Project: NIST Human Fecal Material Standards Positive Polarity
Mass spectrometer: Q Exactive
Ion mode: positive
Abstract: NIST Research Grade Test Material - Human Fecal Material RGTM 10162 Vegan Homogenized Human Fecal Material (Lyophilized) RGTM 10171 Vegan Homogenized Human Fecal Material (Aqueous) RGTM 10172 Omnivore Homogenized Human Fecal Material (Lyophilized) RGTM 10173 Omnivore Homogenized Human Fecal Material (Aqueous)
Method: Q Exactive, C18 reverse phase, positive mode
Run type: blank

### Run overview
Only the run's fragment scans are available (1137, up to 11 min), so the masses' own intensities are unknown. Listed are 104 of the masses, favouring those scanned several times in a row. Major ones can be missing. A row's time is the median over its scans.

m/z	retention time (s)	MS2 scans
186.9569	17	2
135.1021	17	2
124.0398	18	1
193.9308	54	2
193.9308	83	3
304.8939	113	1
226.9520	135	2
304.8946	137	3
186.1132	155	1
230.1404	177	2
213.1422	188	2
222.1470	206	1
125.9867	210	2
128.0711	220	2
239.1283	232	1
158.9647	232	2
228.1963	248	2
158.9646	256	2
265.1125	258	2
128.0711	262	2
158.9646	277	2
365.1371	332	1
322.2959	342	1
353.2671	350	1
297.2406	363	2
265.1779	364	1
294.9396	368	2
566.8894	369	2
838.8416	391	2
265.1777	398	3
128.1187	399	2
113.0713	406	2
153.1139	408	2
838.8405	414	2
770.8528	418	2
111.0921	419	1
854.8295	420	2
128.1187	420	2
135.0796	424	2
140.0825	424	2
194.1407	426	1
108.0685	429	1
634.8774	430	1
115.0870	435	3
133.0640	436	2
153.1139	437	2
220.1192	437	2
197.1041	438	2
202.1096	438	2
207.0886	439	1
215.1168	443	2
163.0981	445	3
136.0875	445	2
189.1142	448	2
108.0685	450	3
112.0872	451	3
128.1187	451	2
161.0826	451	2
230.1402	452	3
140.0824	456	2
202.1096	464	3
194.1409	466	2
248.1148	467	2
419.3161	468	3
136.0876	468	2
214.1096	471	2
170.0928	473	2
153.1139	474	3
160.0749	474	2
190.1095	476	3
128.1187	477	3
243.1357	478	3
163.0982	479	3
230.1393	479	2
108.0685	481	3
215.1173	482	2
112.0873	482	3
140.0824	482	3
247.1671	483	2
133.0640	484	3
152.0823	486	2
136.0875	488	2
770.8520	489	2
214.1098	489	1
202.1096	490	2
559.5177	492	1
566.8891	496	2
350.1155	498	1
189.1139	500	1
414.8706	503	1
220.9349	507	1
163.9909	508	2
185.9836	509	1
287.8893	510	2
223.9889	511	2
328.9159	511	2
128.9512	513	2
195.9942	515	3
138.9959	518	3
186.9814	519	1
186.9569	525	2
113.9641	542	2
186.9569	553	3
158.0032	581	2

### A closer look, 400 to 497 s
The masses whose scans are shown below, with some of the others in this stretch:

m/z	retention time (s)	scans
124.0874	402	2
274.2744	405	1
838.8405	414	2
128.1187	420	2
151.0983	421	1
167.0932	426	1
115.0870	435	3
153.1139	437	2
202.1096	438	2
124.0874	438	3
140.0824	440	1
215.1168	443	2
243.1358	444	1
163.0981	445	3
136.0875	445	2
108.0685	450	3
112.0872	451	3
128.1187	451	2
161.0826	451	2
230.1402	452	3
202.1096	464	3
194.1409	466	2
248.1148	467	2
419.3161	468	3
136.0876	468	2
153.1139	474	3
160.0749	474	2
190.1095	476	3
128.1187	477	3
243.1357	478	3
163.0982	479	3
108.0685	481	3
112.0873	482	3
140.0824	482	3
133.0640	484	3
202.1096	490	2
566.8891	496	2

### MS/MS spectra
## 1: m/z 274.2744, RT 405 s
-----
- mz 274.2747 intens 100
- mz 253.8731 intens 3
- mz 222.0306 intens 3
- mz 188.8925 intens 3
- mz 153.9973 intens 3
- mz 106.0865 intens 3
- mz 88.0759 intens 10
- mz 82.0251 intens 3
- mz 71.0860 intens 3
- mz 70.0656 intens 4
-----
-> Composition C16H36NO2+; not identified further. (p = 1.00).
Annotated peaks:
274.2747 C16H36NO2+ precursor
106.0865 C4H12NO2+
88.0759 C4H10NO+
71.0860 C5H11+
70.0656 C4H8N+

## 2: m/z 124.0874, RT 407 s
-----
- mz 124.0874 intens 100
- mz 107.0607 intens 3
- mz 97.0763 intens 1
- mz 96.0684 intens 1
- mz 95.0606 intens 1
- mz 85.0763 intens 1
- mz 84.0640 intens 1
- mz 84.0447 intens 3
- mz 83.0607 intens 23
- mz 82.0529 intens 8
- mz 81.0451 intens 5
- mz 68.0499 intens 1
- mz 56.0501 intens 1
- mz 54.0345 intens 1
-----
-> Composition C6H10N3+; not identified further. (p = 1.00).
Annotated peaks:
124.0874 C6H10N3+ precursor
107.0607 C6H7N2+ loss of NH3
83.0607 C4H7N2+ loss of C2H3N
81.0451 C4H5N2+ loss of C2H5N

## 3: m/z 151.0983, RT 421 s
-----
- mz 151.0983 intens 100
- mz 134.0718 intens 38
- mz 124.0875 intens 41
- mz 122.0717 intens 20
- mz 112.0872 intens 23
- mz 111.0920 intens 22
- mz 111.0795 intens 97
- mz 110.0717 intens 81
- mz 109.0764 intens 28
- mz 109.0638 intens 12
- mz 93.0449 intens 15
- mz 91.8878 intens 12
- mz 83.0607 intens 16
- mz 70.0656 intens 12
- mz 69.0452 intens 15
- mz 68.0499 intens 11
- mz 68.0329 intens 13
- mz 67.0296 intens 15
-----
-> Composition C7H11N4+; not identified further. (p = 0.99).
Annotated peaks:
151.0983 C7H11N4+ precursor
134.0718 C7H8N3+ loss of NH3
124.0875 C6H10N3+ loss of HCN
122.0717 C6H8N3+ loss of CH3N
112.0872 C5H10N3+ loss of C2HN
111.0920 C6H11N2+ loss of CN2
110.0717 C5H8N3+ loss of C2H3N
109.0764 C6H9N2+ loss of CH2N2
109.0638 C5H7N3+•
93.0449 C5H5N2+ loss of C2H6N2
83.0607 C4H7N2+ loss of C3H4N2
70.0656 C4H8N+ loss of C3H3N3
69.0452 C3H5N2+ loss of C4H6N2
68.0499 C4H6N+ loss of C3H5N3
67.0296 C3H3N2+ loss of C4H8N2

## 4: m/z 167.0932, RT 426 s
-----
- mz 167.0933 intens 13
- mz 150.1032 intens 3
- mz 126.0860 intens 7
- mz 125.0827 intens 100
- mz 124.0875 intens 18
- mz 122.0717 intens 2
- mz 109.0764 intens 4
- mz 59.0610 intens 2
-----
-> Composition C7H11N4O+; not identified further. (p = 0.98). Class: Organonitrogen compounds.
Annotated peaks:
167.0933 C7H11N4O+ precursor
125.0827 C5H9N4+ loss of C2H2O
124.0875 C6H10N3+ loss of HNCO

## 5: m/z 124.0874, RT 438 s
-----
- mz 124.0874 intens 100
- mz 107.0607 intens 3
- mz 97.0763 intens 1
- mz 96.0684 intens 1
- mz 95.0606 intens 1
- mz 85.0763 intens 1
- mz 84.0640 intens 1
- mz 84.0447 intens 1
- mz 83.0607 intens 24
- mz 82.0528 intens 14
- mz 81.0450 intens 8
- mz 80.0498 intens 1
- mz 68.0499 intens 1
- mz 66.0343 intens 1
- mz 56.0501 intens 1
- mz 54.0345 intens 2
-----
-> Composition C6H10N3+; not identified further. (p = 1.00).
Annotated peaks:
124.0874 C6H10N3+ precursor
107.0607 C6H7N2+ loss of NH3
97.0763 C5H9N2+ loss of HCN
83.0607 C4H7N2+ loss of C2H3N
81.0450 C4H5N2+ loss of C2H5N
56.0501 C3H6N+ loss of C3H4N2
54.0345 C3H4N+ loss of C3H6N2

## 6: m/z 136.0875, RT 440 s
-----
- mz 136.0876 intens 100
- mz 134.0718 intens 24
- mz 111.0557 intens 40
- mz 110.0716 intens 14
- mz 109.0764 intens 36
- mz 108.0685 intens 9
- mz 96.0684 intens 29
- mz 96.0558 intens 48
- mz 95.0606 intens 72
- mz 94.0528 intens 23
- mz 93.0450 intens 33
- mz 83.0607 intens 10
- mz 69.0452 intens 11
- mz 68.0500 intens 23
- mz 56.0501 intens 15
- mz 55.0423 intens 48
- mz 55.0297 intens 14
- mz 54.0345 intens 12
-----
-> Composition C7H10N3+; not identified further. (p = 0.94).
Annotated peaks:
136.0876 C7H10N3+ precursor
110.0716 C5H8N3+ loss of C2H2
109.0764 C6H9N2+ loss of HCN
108.0685 C6H8N2+•
96.0558 C4H6N3+ loss of C3H4
95.0606 C5H7N2+ loss of C2H3N
94.0528 C5H6N2+•
93.0450 C5H5N2+ loss of C2H5N
83.0607 C4H7N2+ loss of C3H3N
69.0452 C3H5N2+ loss of C4H5N
68.0500 C4H6N+ loss of C3H4N2
56.0501 C3H6N+ loss of C4H4N2
55.0297 C2H3N2+ loss of C5H7N
54.0345 C3H4N+ loss of C4H6N2

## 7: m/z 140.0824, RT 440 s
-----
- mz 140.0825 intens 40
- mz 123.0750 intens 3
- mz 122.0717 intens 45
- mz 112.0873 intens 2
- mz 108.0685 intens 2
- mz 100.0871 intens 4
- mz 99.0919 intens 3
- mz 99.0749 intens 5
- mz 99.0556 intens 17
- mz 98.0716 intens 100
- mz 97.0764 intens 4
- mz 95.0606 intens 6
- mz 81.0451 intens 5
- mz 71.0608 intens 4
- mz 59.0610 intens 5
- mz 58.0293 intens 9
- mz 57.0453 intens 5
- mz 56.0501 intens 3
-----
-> Likely formula C6H9N3O ([M+H]+, ion C6H10N3O+). (p = 0.95). Class: Organonitrogen compounds.
Annotated peaks:
140.0825 C6H10N3O+ precursor
122.0717 C6H8N3+ loss of H2O
99.0556 C4H7N2O+ loss of C2H3N
98.0716 C4H8N3+ loss of C2H2O
97.0764 C5H9N2+ loss of HNCO
95.0606 C5H7N2+ loss of CH3NO
81.0451 C4H5N2+ loss of C2H5NO
71.0608 C3H7N2+ loss of C3H3NO
59.0610 C2H7N2+ loss of C4H3NO
58.0293 C2H4NO+ loss of C4H6N2
57.0453 C2H5N2+ loss of C4H5NO

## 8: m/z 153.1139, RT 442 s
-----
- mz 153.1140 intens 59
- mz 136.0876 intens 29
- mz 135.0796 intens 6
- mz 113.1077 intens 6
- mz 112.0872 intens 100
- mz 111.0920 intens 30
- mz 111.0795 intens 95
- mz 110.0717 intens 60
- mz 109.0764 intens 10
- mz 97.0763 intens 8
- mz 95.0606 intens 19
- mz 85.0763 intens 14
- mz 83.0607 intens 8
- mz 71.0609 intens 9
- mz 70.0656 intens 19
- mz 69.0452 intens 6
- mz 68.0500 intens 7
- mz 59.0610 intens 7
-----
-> Composition C7H13N4+; not identified further. (p = 0.98).
Annotated peaks:
153.1140 C7H13N4+ precursor
136.0876 C7H10N3+ loss of NH3
113.1077 C6H13N2+ loss of CN2
112.0872 C5H10N3+ loss of C2H3N
111.0920 C6H11N2+ loss of CH2N2
110.0717 C5H8N3+ loss of C2H5N
109.0764 C6H9N2+ loss of CH4N2
97.0763 C5H9N2+ loss of C2H4N2
95.0606 C5H7N2+ loss of C2H6N2
85.0763 C4H9N2+ loss of C3H4N2
83.0607 C4H7N2+ loss of C3H6N2
71.0609 C3H7N2+ loss of C4H6N2
70.0656 C4H8N+ loss of C3H5N3
69.0452 C3H5N2+ loss of C4H8N2
68.0500 C4H6N+ loss of C3H7N3
59.0610 C2H7N2+ loss of C5H6N2

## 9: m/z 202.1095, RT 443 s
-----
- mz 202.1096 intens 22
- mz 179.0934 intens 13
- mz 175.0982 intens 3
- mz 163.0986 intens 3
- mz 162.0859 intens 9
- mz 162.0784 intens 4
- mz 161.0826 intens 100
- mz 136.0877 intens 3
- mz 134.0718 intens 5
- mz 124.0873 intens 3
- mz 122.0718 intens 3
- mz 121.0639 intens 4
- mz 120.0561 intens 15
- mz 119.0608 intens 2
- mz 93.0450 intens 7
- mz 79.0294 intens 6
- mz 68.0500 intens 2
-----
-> Composition C10H12N5+; not identified further. (p = 0.99).
Annotated peaks:
202.1096 C10H12N5+ precursor
161.0826 C8H9N4+ loss of C2H3N
134.0718 C7H8N3+ loss of C3H4N2
120.0561 C6H6N3+ loss of C4H6N2
93.0450 C5H5N2+
79.0294 C4H3N2+

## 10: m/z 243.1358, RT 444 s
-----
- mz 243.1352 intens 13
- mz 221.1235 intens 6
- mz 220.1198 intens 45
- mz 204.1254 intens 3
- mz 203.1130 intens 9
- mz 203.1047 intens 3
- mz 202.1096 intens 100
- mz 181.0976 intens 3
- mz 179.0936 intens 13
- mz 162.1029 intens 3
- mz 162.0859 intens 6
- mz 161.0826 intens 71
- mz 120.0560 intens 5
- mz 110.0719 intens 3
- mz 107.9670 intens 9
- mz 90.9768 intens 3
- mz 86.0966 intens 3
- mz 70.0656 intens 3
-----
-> Composition C12H15N6+; not identified further. This ion alone may not settle the call. (p = 0.97).
Annotated peaks:
243.1352 C12H15N6+ precursor
202.1096 C10H12N5+ loss of C2H3N
161.0826 C8H9N4+ loss of C4H6N2
120.0560 C6H6N3+

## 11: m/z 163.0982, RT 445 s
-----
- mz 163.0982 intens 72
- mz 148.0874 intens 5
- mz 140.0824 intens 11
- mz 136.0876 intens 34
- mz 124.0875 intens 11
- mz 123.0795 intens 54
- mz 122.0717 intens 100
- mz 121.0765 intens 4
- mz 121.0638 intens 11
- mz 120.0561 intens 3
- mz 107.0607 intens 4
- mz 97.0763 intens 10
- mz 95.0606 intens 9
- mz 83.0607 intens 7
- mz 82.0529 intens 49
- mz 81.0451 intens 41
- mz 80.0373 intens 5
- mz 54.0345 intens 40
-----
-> Composition C8H11N4+; not identified further. (p = 1.00).
Annotated peaks:
163.0982 C8H11N4+ precursor
136.0876 C7H10N3+ loss of HCN
124.0875 C6H10N3+ loss of C2HN
123.0795 C6H9N3+•
122.0717 C6H8N3+ loss of C2H3N
121.0765 C7H9N2+ loss of CH2N2
121.0638 C6H7N3+•
107.0607 C6H7N2+ loss of C2H4N2
97.0763 C5H9N2+ loss of C3H2N2
95.0606 C5H7N2+ loss of C3H4N2
83.0607 C4H7N2+ loss of C4H4N2
81.0451 C4H5N2+ loss of C4H6N2
54.0345 C3H4N+

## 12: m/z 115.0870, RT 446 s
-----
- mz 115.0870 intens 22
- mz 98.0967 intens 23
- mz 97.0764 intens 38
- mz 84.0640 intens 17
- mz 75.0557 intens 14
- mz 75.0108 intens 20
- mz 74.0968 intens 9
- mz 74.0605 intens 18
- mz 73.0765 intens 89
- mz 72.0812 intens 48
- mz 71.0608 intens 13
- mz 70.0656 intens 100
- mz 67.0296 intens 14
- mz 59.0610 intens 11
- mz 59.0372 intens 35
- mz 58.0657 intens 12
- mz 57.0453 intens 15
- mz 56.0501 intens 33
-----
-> Likely formula C5H10N2O ([M+H]+, ion C5H11N2O+). (p = 0.90).
Annotated peaks:
115.0870 C5H11N2O+ precursor
97.0764 C5H9N2+ loss of H2O
75.0557 C2H7N2O+ loss of C3H4
74.0605 C3H8NO+ loss of C2H3N
73.0765 C3H9N2+ loss of C2H2O
72.0812 C4H10N+ loss of HNCO
71.0608 C3H7N2+ loss of C2H4O
70.0656 C4H8N+ loss of CH3NO
67.0296 C3H3N2+
59.0610 C2H7N2+ loss of C3H4O
58.0657 C3H8N+ loss of C2H3NO
57.0453 C2H5N2+ loss of C3H6O
56.0501 C3H6N+ loss of C2H5NO

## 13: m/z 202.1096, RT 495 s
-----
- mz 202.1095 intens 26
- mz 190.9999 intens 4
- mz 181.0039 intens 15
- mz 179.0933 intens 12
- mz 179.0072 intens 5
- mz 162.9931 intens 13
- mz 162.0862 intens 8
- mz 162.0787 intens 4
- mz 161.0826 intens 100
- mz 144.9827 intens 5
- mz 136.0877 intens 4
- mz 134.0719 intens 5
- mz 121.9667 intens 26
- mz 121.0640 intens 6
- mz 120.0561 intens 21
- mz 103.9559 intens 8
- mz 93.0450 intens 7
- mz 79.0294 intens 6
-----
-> Composition C10H12N5+; not identified further. (p = 0.99).
Annotated peaks:
202.1095 C10H12N5+ precursor
162.0787 C7H8N5+ loss of C3H4
161.0826 C8H9N4+ loss of C2H3N
134.0719 C7H8N3+ loss of C3H4N2
120.0561 C6H6N3+ loss of C4H6N2
93.0450 C5H5N2+
79.0294 C4H3N2+

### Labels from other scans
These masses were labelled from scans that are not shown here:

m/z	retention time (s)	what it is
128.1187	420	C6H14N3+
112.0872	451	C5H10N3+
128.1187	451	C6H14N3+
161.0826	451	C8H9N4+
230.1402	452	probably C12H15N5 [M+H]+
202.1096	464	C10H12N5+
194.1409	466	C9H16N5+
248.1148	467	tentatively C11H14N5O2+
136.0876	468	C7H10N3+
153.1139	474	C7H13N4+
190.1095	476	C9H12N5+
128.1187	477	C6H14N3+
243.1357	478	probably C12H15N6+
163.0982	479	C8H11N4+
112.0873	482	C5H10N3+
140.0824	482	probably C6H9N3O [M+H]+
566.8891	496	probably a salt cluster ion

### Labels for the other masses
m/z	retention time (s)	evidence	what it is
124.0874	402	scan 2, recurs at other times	C6H10N3+ (perhaps background, or a peak's tail)
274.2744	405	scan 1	C16H36NO2+
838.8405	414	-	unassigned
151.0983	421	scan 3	C7H11N4+
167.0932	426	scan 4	C7H11N4O+
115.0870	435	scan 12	probably C5H10N2O [M+H]+
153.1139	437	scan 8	C7H13N4+
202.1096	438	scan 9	C10H12N5+
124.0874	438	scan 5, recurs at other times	C6H10N3+ (perhaps background, or a peak's tail)
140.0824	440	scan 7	probably C6H9N3O [M+H]+
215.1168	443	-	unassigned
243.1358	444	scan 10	probably C12H15N6+
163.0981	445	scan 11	C8H11N4+
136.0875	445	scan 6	C7H10N3+
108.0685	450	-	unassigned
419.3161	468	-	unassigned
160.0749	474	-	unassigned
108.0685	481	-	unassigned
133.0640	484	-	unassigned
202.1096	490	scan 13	C10H12N5+